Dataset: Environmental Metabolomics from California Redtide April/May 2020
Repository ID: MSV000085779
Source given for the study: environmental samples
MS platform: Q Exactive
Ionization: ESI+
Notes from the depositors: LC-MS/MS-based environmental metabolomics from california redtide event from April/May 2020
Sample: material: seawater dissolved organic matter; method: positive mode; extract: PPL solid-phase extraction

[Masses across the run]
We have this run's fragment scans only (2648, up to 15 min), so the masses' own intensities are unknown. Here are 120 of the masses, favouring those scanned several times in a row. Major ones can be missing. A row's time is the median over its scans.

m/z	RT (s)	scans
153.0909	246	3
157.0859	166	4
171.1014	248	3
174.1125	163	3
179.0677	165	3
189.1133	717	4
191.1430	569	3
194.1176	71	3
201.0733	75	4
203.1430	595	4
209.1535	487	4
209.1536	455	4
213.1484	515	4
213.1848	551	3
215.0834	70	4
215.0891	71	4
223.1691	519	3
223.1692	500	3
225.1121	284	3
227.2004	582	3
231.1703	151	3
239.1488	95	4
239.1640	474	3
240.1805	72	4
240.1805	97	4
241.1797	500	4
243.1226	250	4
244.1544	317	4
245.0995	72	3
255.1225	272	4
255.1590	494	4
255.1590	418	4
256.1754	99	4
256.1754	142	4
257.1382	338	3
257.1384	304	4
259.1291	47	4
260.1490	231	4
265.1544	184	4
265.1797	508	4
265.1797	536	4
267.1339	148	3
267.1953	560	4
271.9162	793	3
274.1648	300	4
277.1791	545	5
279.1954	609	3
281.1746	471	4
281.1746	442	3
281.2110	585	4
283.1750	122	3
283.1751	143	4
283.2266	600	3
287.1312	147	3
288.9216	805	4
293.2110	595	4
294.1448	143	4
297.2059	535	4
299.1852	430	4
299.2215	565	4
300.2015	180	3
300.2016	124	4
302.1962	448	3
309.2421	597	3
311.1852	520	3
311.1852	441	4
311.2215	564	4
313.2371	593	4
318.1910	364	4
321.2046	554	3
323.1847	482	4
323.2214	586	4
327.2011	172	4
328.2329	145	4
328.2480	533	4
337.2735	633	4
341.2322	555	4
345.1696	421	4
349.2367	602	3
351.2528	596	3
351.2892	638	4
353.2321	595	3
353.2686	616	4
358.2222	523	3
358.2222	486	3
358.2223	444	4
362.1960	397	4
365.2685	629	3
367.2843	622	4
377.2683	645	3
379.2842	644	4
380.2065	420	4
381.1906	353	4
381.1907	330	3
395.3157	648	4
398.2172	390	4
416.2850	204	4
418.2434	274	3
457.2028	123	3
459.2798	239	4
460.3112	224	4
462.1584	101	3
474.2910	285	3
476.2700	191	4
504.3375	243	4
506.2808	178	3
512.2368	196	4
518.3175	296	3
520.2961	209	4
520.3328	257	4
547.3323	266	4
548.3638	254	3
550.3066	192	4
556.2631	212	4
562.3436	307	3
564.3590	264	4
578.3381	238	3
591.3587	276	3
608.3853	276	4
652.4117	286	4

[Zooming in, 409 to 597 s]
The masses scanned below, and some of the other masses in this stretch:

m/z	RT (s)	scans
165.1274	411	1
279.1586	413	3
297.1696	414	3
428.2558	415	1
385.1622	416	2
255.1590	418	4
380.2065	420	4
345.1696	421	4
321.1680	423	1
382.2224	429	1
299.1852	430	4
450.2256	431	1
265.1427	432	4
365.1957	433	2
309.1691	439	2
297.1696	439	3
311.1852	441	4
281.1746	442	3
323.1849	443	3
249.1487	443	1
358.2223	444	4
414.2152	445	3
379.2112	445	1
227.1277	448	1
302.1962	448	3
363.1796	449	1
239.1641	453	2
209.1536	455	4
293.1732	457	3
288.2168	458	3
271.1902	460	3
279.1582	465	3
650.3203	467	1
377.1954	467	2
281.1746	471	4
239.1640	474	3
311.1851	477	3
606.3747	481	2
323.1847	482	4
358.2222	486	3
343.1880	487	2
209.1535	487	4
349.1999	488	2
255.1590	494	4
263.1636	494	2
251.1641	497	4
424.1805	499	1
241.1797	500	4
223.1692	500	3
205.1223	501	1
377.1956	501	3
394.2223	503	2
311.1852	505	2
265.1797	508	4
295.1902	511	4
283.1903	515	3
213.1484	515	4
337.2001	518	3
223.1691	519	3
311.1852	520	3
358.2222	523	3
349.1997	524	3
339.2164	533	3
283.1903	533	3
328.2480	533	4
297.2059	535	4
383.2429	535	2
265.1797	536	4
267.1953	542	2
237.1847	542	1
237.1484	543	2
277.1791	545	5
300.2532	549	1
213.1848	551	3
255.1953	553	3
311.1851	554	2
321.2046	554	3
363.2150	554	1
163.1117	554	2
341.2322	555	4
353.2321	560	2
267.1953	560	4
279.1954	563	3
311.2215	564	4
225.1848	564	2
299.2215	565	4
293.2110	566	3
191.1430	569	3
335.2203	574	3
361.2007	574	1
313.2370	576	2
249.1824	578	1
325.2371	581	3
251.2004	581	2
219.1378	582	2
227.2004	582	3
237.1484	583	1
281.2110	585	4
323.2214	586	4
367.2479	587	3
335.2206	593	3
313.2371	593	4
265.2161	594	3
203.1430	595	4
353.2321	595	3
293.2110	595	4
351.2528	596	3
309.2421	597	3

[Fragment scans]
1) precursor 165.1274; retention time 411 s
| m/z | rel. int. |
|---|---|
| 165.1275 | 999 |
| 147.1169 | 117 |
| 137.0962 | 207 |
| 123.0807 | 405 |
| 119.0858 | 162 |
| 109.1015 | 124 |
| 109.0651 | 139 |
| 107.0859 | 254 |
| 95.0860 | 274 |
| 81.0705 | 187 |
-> Ion formula C11H17O+; adduct and structure open. (p = 1.00). Likely class: Organooxygen compounds.
Fragment ions:
  165.1275 precursor
  147.1169 C11H15+
  119.0858 C9H11+
  109.1015 C8H13+
  109.0651 C7H9O+
  107.0859 C8H11+
  95.0860 C7H11+
  81.0705 C6H9+

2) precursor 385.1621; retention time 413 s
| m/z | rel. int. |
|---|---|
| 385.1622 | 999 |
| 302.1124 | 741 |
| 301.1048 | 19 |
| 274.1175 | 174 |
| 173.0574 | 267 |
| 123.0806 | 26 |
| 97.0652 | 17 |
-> Best ion formula, uncertain: C20H26NaO6+. (p = 0.73).
Fragment ions:
  385.1622 precursor
  302.1124 C15H19NaO5+•
  274.1175 C14H19NaO4+•
  173.0574 C9H10NaO2+

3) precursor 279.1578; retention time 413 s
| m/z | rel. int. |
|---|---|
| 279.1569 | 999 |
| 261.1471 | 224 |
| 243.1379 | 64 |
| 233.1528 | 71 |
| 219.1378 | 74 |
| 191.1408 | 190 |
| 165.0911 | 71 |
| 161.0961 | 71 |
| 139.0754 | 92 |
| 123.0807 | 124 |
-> Neutral losses: H2O to 261.1471, 2 H2O to 243.1379, CH2O2 to 233.1528, C2H4O2 to 219.1378. Low-mass fragments fit 161.0961 C11H13O+.

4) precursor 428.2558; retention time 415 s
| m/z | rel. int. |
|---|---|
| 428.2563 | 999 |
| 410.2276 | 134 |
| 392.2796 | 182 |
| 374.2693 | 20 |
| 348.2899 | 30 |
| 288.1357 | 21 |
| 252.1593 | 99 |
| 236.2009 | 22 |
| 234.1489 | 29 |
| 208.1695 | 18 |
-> Neutral losses: HCl to 392.2796, HPO3 to 348.2899.

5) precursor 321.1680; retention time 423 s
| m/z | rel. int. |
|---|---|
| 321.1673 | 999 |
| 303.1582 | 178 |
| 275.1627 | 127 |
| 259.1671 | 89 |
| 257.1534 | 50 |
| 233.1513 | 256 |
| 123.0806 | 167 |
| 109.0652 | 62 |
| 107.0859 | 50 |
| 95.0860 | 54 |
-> Best ion formula, uncertain: C16H26NaO5+. This scan alone may not settle the call. (p = 0.69).
Fragment ions:
  321.1673 precursor
  303.1582 C16H24NaO4+
  275.1627 C15H24NaO3+
  259.1671 C15H24NaO2+
  233.1513 C13H22NaO2+
  109.0652 C7H9O+
  107.0859 C8H11+
  95.0860 C7H11+

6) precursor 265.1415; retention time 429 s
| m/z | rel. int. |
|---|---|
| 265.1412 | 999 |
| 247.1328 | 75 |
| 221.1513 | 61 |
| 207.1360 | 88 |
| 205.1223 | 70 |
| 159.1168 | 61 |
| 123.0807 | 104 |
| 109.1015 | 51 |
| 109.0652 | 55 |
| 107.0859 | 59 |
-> Neutral losses: H2O to 247.1328, CO2 to 221.1513. Low-mass fragments fit 159.1168 C12H15+, 109.1015 C8H13+, 109.0652 C7H9O+, 107.0859 C8H11+.

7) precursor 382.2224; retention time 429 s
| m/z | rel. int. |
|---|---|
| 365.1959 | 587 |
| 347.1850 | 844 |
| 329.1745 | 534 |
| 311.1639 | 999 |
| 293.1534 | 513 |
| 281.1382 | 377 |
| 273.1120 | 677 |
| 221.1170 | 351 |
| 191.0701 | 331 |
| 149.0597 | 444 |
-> Ion C20H32NO6+, likely [M+NH4]+ of C20H28O6; structure open.

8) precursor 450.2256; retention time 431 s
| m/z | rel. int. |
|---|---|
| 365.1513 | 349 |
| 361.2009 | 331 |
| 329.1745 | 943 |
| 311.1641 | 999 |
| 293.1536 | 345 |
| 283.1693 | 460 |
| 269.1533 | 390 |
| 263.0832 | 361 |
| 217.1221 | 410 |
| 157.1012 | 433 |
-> Likely calcium adduct ion: CaC18H38N2O8+. (p = 0.58)

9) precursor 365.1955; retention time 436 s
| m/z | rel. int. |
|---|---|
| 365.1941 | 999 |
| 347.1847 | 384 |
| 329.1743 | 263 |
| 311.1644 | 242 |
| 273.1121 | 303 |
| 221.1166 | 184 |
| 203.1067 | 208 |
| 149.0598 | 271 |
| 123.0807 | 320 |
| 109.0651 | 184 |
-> Elutes with scan 7, and the two masses fit one molecule, C20H28O6, as [M+NH4]+ there and [M+H]+ here. Going by this scan only: Neutral losses: 2 H2O to 329.1743, 3 H2O to 311.1644. Low-mass fragments fit 109.0651 C7H9O+.

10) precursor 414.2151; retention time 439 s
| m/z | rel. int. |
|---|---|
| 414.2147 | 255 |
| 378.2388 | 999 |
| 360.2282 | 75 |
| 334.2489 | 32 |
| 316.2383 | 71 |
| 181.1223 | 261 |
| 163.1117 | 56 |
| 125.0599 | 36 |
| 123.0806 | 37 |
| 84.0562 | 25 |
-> Neutral losses: HCl to 378.2388. Low-mass fragments fit 163.1117 C11H15O+.

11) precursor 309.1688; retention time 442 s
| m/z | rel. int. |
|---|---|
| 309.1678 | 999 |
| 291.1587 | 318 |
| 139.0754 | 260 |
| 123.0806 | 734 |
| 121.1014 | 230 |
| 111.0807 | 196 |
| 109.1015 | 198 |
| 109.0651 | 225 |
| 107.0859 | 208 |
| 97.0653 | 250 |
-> Neutral losses: H2O to 291.1587. Low-mass fragments fit 111.0807 C7H11O+, 109.1015 C8H13+, 109.0651 C7H9O+, 107.0859 C8H11+, 97.0653 C6H9O+.

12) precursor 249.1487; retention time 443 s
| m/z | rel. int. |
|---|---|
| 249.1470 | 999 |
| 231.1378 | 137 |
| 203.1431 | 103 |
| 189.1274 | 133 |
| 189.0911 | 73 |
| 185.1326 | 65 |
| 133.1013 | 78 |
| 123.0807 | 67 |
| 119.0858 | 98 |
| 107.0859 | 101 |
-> Neutral losses: H2O to 231.1378, CH2O2 to 203.1431, C2H4O2 to 189.1274, CH2O2 + H2O to 185.1326. Candidate ion formulas, none certain: C15H21O3+, score 0.97. Assuming C15H21O3+: assigned ions: 231.1378 C15H19O2+, 203.1431 C14H19O+, 189.1274 C13H17O+, 189.0911 C12H13O2+, 185.1326 C14H17+, 119.0858 C9H11+, 107.0859 C8H11+. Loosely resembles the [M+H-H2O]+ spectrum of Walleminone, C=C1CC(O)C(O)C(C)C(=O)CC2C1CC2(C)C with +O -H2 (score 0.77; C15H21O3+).

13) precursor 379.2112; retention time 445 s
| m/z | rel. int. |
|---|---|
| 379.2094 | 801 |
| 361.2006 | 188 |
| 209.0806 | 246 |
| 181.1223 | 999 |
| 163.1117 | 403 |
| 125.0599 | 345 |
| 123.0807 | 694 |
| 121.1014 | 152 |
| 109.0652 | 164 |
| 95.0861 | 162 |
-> Neutral losses: H2O to 361.2006. Low-mass fragments fit 125.0599 C7H9O2+, 109.0652 C7H9O+, 95.0861 C7H11+.

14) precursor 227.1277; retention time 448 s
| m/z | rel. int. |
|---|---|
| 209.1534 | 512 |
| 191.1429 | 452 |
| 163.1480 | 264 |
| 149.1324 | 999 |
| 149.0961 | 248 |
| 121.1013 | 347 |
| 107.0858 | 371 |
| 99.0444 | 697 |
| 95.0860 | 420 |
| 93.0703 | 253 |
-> Ion C12H19O4+, likely [M+H]+ of C12H18O4; structure open. (p = 0.80).
Fragment ions:
  149.1324 C11H17+
  107.0858 C8H11+
  99.0444 C5H7O2+
  95.0860 C7H11+
  93.0703 C7H9+

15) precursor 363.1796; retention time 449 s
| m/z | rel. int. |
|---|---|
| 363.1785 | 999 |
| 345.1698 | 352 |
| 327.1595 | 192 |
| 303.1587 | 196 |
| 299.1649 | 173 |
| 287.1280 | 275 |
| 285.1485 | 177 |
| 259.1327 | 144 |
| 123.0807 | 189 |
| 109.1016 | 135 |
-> Neutral losses: H2O to 345.1698, 2 H2O to 327.1595, C2H4O2 to 303.1587, CH2O2 + H2O to 299.1649. Low-mass fragments fit 109.1016 C8H13+.

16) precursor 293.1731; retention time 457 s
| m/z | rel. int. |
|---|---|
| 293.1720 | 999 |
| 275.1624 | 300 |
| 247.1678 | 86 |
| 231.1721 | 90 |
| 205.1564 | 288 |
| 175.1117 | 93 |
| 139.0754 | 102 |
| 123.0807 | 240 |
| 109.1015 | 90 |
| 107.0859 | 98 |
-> Ion C15H26NaO4+, likely [M+Na]+ of C15H26O4; structure open. This scan alone may not settle the call. (p = 0.75).
Fragment ions:
  293.1720 precursor
  275.1624 C15H24NaO3+
  247.1678 C14H24NaO2+
  231.1721 C14H24NaO+
  205.1564 C12H22NaO+
  175.1117 C12H15O+
  139.0754 C8H11O2+
  109.1015 C8H13+
  107.0859 C8H11+

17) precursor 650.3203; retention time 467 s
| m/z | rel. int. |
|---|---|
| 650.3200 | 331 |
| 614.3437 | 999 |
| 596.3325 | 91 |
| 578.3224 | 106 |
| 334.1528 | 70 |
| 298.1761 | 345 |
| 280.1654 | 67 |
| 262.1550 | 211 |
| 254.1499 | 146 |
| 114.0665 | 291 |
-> Low-mass fragments fit 114.0665 C4H8N3O+.

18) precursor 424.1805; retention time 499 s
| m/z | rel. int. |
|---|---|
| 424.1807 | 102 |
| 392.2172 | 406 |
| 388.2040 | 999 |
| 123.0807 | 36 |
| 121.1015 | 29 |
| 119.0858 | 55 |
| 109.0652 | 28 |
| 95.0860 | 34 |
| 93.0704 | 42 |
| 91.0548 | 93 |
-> Neutral losses: HCl to 388.2040. Low-mass fragments fit 119.0858 C9H11+, 91.0548 C7H7+.

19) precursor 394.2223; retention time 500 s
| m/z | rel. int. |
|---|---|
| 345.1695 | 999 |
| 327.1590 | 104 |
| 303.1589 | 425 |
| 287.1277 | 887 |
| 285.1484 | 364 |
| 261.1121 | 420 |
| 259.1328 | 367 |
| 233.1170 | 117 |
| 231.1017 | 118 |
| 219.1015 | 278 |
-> Ion C21H32NO6+, likely [M+NH4]+ of C21H28O6; structure open. (p = 0.98).
Fragment ions:
  345.1695 C20H25O5+
  327.1590 C20H23O4+
  303.1589 C18H23O4+
  285.1484 C18H21O3+
  261.1121 C15H17O4+
  259.1328 C16H19O3+
  233.1170 C14H17O3+
  231.1017 C14H15O3+
  219.1015 C13H15O3+

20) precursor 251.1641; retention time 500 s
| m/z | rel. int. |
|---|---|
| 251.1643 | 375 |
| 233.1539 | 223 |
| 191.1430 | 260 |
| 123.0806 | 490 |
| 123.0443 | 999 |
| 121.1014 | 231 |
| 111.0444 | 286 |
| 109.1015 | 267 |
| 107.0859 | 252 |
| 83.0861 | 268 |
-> Ion C15H23O3+, likely [M+H]+ of C15H22O3; structure open. (p = 0.86).
Fragment ions:
  251.1643 precursor
  233.1539 C15H21O2+
  191.1430 C13H19O+
  123.0443 C7H7O2+
  111.0444 C6H7O2+
  109.1015 C8H13+
  107.0859 C8H11+
  83.0861 C6H11+

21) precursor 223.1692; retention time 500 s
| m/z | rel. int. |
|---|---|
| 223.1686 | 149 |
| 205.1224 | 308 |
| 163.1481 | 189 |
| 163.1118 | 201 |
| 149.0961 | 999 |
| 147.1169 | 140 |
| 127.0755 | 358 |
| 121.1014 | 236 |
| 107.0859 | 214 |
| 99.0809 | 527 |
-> Ion formula C14H23O2+; adduct and structure open. (p = 1.00).
Fragment ions:
  223.1686 precursor
  163.1481 C12H19+
  163.1118 C11H15O+
  147.1169 C11H15+
  127.0755 C7H11O2+
  107.0859 C8H11+
  99.0809 C6H11O+

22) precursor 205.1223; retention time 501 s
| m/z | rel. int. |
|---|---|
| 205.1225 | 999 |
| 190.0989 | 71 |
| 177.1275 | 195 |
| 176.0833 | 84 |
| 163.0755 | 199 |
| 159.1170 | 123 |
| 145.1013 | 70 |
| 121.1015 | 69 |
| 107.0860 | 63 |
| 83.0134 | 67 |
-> Ion formula C13H17O2+; adduct and structure open. (p = 1.00).
Fragment ions:
  205.1225 precursor
  190.0989 C12H14O2+•
  177.1275 C12H17O+
  176.0833 C11H12O2+•
  163.0755 C10H11O2+
  159.1170 C12H15+
  145.1013 C11H13+
  107.0860 C8H11+
  83.0134 C4H3O2+

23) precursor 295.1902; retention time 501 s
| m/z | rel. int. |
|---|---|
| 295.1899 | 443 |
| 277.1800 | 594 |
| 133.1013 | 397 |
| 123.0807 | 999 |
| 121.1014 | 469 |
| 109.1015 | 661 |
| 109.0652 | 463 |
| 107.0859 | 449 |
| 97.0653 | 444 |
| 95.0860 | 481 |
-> Level 3: related to the [M+H]+ ion of 7-methylidene-10-oxo-4-propan-2-ylundec-5-enoic acid, C=C(C=CC(CCC(=O)O)C(C)C)CCC(C)=O, with +C2H2O (+42.0106 Da). Ion C17H27O4+, neutral C17H26O4. Treat the relationship as a lead only.
Fragment ions:
  295.1899 precursor
  277.1800 C17H25O3+
  109.1015 C8H13+
  109.0652 C7H9O+
  107.0859 C8H11+
  97.0653 C6H9O+
  95.0860 C7H11+

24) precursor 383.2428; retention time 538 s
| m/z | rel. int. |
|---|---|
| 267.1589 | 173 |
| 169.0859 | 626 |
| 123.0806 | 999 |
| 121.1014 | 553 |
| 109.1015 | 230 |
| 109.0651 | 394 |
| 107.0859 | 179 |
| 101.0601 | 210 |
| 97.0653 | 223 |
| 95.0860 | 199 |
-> Ion C21H35O6+, likely [M+H]+ of C21H34O6; structure open. (p = 0.85).
Fragment ions:
  267.1589 C15H23O4+
  169.0859 C9H13O3+
  109.1015 C8H13+
  109.0651 C7H9O+
  107.0859 C8H11+
  101.0601 C5H9O2+
  97.0653 C6H9O+
  95.0860 C7H11+

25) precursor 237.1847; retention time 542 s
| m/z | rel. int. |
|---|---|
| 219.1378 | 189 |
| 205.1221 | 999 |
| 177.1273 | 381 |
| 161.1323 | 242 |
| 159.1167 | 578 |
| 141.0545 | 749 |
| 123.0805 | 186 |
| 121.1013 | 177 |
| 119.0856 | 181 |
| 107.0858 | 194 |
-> Ion formula C15H25O2+; adduct and structure open. (p = 1.00).
Fragment ions:
  177.1273 C12H17O+
  161.1323 C12H17+
  159.1167 C12H15+
  119.0856 C9H11+
  107.0858 C8H11+

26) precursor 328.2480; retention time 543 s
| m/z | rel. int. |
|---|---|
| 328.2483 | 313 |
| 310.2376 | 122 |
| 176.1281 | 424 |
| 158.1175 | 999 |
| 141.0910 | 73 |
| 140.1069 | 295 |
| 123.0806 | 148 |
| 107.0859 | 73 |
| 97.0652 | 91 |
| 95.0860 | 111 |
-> [M+H]+ of C18H33NO4; probably CC(C)CC1NC(=O)CCCCCCCC(C)OC(=O)CC1O or a near isomer. (p = 0.73).
Fragment ions:
  328.2483 precursor
  310.2376 C18H32NO3+
  176.1281 C8H18NO3+
  158.1175 C8H16NO2+
  141.0910 C8H13O2+
  140.1069 C8H14NO+
  107.0859 C8H11+
  97.0652 C6H9O+
  95.0860 C7H11+

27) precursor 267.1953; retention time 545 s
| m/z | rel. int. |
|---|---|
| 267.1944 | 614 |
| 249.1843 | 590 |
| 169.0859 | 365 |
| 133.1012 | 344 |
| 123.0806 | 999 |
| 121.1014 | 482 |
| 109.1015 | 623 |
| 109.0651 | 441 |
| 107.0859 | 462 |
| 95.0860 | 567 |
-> Neutral losses: H2O to 249.1843. Low-mass fragments fit 109.1015 C8H13+, 109.0651 C7H9O+, 107.0859 C8H11+, 95.0860 C7H11+.

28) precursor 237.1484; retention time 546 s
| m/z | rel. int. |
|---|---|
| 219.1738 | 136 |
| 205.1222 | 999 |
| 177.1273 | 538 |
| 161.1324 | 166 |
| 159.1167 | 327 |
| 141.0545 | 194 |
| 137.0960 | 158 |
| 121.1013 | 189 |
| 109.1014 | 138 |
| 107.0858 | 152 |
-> Ion C14H21O3+, likely [M+H]+ of C14H20O3; structure open. (p = 0.87).
Fragment ions:
  205.1222 C13H17O2+
  177.1273 C12H17O+
  161.1324 C12H17+
  159.1167 C12H15+
  141.0545 C7H9O3+
  109.1014 C8H13+
  107.0858 C8H11+

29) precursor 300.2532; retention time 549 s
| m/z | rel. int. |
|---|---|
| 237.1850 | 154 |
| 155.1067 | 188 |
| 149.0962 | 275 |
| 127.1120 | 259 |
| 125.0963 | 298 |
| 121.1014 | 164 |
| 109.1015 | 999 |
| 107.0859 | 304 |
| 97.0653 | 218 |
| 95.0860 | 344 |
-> Ion C17H34NO3+, likely [M+NH4]+ of C17H30O3; structure open. (p = 0.81).
Fragment ions:
  237.1850 C15H25O2+
  155.1067 C9H15O2+
  127.1120 C8H15O+
  125.0963 C8H13O+
  109.1015 C8H13+
  107.0859 C8H11+
  97.0653 C6H9O+
  95.0860 C7H11+

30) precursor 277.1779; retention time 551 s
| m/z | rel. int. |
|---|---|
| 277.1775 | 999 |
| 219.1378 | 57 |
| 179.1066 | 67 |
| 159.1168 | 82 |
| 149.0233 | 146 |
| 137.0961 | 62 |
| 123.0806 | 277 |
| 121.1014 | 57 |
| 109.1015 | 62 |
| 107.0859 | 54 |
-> Best ion formula, uncertain: C15H26NaO3+. This scan alone may not settle the call. (p = 0.65).
Fragment ions:
  277.1775 precursor
  179.1066 C11H15O2+
  159.1168 C12H15+
  109.1015 C8H13+
  107.0859 C8H11+

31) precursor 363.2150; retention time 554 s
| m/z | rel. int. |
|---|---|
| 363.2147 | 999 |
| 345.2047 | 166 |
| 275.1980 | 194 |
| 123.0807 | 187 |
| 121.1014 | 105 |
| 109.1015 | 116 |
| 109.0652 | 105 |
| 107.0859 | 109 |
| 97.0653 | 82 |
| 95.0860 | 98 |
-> Best ion formula, uncertain: C19H32NaO5+. Another ion of the same compound would help confirm this. (p = 0.83).
Fragment ions:
  363.2147 precursor
  345.2047 C19H30NaO4+
  275.1980 C16H28NaO2+
  109.1015 C8H13+
  109.0652 C7H9O+
  107.0859 C8H11+
  97.0653 C6H9O+
  95.0860 C7H11+

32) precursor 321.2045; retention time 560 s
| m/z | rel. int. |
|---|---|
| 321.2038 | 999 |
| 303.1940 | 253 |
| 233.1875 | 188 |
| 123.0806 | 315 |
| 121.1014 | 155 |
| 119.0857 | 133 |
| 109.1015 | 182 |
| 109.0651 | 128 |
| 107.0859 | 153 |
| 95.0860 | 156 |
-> Ion C17H30NaO4+, likely [M+Na]+ of C17H30O4; structure open. Another ion of the same compound would help confirm this. (p = 0.74).
Fragment ions:
  321.2038 precursor
  303.1940 C17H28NaO3+
  233.1875 C14H26NaO+
  119.0857 C9H11+
  109.1015 C8H13+
  109.0651 C7H9O+
  107.0859 C8H11+
  95.0860 C7H11+

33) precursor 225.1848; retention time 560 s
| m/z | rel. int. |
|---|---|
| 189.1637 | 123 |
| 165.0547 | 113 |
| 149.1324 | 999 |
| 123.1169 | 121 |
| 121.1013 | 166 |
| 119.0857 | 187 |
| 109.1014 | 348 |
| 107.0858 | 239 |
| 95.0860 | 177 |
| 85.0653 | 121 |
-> Ion C14H25O2+, likely [M+H]+ of C14H24O2; structure open. (p = 0.74).
Fragment ions:
  189.1637 C14H21+
  149.1324 C11H17+
  123.1169 C9H15+
  119.0857 C9H11+
  109.1014 C8H13+
  107.0858 C8H11+
  95.0860 C7H11+
  85.0653 C5H9O+

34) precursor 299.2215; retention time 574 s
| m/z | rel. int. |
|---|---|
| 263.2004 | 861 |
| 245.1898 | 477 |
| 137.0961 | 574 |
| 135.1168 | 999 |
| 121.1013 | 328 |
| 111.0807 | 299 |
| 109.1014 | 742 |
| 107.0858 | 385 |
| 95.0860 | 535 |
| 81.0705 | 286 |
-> Ion formula C17H31O4+; adduct and structure open. (p = 1.00).
Fragment ions:
  263.2004 C17H27O2+
  245.1898 C17H25O+
  111.0807 C7H11O+
  109.1014 C8H13+
  107.0858 C8H11+
  95.0860 C7H11+
  81.0705 C6H9+

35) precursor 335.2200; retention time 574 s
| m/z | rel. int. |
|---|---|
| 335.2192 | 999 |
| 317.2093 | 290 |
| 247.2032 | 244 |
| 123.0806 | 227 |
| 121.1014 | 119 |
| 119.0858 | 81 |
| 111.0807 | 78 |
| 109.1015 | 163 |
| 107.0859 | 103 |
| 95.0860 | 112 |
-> Ion C18H32NaO4+, likely [M+Na]+ of C18H32O4; structure open. (p = 0.78).
Fragment ions:
  335.2192 precursor
  317.2093 C18H30NaO3+
  247.2032 C15H28NaO+
  119.0858 C9H11+
  111.0807 C7H11O+
  109.1015 C8H13+
  107.0859 C8H11+
  95.0860 C7H11+

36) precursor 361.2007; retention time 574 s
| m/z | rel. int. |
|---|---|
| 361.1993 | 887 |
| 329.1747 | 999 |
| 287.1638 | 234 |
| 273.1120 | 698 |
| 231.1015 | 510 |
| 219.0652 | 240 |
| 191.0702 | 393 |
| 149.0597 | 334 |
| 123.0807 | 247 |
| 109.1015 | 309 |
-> Neutral losses: CH4O to 329.1747. Low-mass fragments fit 109.1015 C8H13+.

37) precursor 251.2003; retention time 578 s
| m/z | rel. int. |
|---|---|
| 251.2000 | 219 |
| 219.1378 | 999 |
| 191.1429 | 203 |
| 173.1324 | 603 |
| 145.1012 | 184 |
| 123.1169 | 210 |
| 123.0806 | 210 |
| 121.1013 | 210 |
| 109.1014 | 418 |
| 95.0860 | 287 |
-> Ion formula C16H27O2+; adduct and structure open. (p = 1.00).
Fragment ions:
  251.2000 precursor
  191.1429 C13H19O+
  173.1324 C13H17+
  123.1169 C9H15+
  109.1014 C8H13+
  95.0860 C7H11+

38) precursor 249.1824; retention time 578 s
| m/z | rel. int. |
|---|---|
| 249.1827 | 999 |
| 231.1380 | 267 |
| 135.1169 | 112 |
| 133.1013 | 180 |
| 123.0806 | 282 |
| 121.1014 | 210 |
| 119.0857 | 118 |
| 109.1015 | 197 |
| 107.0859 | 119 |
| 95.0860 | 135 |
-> Best ion formula, uncertain: C14H26NaO2+. (p = 0.75).
Fragment ions:
  249.1827 precursor
  119.0857 C9H11+
  109.1015 C8H13+
  107.0859 C8H11+
  95.0860 C7H11+

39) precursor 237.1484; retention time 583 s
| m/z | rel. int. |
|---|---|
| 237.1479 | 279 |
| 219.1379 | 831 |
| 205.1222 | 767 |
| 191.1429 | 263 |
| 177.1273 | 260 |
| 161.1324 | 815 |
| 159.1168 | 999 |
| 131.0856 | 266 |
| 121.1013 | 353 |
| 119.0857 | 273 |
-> Ion C14H21O3+, likely [M+H]+ of C14H20O3; structure open. (p = 0.88).
Fragment ions:
  237.1479 precursor
  219.1379 C14H19O2+
  205.1222 C13H17O2+
  191.1429 C13H19O+
  177.1273 C12H17O+
  161.1324 C12H17+
  159.1168 C12H15+
  131.0856 C10H11+
  119.0857 C9H11+

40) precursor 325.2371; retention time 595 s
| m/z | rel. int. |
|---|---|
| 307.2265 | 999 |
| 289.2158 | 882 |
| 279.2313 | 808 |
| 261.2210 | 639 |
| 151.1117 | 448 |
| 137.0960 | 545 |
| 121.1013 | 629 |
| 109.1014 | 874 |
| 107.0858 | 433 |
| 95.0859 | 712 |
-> Ion formula C19H33O4+; adduct and structure open. (p = 0.98).
Fragment ions:
  261.2210 C18H29O+
  151.1117 C10H15O+
  109.1014 C8H13+
  107.0858 C8H11+
  95.0859 C7H11+

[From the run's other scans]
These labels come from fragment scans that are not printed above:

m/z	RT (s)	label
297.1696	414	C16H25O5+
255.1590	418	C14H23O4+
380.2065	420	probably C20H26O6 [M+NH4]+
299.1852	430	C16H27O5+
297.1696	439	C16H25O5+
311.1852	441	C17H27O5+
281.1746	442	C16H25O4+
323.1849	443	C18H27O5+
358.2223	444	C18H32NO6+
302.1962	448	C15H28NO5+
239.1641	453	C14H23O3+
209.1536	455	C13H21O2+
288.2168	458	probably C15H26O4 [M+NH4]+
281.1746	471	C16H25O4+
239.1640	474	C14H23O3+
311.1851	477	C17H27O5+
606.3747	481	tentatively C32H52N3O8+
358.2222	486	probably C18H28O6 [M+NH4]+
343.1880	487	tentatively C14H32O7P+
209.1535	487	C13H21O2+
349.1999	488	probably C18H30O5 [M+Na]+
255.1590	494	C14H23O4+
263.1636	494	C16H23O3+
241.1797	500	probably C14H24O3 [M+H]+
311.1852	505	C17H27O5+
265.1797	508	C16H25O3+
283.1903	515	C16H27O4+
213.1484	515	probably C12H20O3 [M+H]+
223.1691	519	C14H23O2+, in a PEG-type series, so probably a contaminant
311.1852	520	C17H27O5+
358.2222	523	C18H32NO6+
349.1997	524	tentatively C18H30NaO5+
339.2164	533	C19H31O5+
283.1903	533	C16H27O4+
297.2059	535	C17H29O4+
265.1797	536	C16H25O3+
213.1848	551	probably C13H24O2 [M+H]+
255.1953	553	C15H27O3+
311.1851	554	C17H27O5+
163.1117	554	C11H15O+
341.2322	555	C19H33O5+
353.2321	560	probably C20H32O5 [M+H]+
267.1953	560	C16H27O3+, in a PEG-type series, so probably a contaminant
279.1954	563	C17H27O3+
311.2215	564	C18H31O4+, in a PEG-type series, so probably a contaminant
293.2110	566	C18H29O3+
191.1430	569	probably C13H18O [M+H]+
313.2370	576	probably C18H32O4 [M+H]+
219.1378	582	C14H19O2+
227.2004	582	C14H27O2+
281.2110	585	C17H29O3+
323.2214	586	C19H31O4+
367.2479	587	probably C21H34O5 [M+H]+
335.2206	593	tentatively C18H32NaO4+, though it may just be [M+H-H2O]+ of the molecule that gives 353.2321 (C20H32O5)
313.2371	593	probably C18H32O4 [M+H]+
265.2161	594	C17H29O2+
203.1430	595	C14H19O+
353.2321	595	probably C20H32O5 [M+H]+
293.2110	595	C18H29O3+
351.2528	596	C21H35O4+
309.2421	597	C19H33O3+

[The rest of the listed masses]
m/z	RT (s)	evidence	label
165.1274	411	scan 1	C11H17O+
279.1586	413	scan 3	unknown
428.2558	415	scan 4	unknown
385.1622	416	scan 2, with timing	probably [M+Na]+ of the molecule that gives 380.2065 (C20H26O6)
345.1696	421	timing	probably [M+H-H2O]+ of the molecule that gives 380.2065 (C20H26O6)
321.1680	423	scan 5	tentatively C16H26NaO5+
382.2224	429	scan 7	probably C20H28O6 [M+NH4]+
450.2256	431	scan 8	probably a calcium adduct ion
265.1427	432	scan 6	unknown
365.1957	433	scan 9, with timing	probably [M+H]+ of the molecule that gives 382.2224 (C20H28O6)
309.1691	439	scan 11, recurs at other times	unknown (perhaps background, or a peak's tail)
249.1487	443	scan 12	unknown
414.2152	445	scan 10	unknown
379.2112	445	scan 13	unknown
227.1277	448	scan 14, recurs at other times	probably C12H18O4 [M+H]+ (perhaps background, or a peak's tail)
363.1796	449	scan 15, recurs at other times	unknown (perhaps background, or a peak's tail)
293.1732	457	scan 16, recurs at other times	probably C15H26O4 [M+Na]+ (perhaps background, or a peak's tail)
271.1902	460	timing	probably [M+H]+ of the molecule that gives 288.2168 (C15H26O4)
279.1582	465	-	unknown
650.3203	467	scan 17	unknown
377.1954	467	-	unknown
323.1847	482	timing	probably [M+H-H2O]+ of the molecule that gives 358.2222 (C18H28O6)
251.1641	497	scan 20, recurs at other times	probably C15H22O3 [M+H]+ (perhaps background, or a peak's tail)
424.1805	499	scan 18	unknown
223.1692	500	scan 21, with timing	probably [M+H-H2O]+ of the molecule that gives 241.1797 (C14H24O3)
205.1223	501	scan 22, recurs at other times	C13H17O2+ (perhaps background, or a peak's tail)
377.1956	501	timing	probably [M+H]+ of the molecule that gives 394.2223 (C21H28O6)
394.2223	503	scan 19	probably C21H28O6 [M+NH4]+
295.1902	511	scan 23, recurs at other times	probably C17H26O4 [M+H]+ (perhaps background, or a peak's tail)
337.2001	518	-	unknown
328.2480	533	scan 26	likely CC(C)CC1NC(=O)CCCCCCCC(C)OC(=O)CC1O or an isomer, C18H33NO4 [M+H]+
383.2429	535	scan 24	probably C21H34O6 [M+H]+
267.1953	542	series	probably an ethoxylated polymer, one of a series with steps of C2H4O
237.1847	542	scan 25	C15H25O2+
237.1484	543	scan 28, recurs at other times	probably C14H20O3 [M+H]+ (perhaps background, or a peak's tail)
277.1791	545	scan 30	tentatively C15H26NaO3+
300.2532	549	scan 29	probably C17H30O3 [M+NH4]+
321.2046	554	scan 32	probably C17H30O4 [M+Na]+
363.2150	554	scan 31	tentatively C19H32NaO5+
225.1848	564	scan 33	probably C14H24O2 [M+H]+
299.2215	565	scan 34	C17H31O4+
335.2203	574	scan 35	probably C18H32O4 [M+Na]+
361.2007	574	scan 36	unknown
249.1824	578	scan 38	tentatively C14H26NaO2+
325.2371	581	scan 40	C19H33O4+
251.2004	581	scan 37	C16H27O2+
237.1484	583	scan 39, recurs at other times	probably C14H20O3 [M+H]+ (perhaps background, or a peak's tail)

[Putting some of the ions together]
- At 420 s, 3 masses probably come from one molecule, C20H26O6: 380.2065 [M+NH4]+, 385.1622 [M+Na]+ and 345.1696 [M+H-H2O]+.
- At 429 s, 2 masses probably come from one molecule, C20H28O6: 382.2224 [M+NH4]+ and 365.1957 [M+H]+.
- At 458 s, 2 masses probably come from one molecule, C15H26O4: 288.2168 [M+NH4]+ and 271.1902 [M+H]+.
- At 486 s, 2 masses probably come from one molecule, C18H28O6: 358.2222 [M+NH4]+ and 323.1847 [M+H-H2O]+.
- At 500 s, 2 masses probably come from one molecule, C14H24O3: 241.1797 [M+H]+ and 223.1692 [M+H-H2O]+.
- At 503 s, 2 masses probably come from one molecule, C21H28O6: 394.2223 [M+NH4]+ and 377.1956 [M+H]+.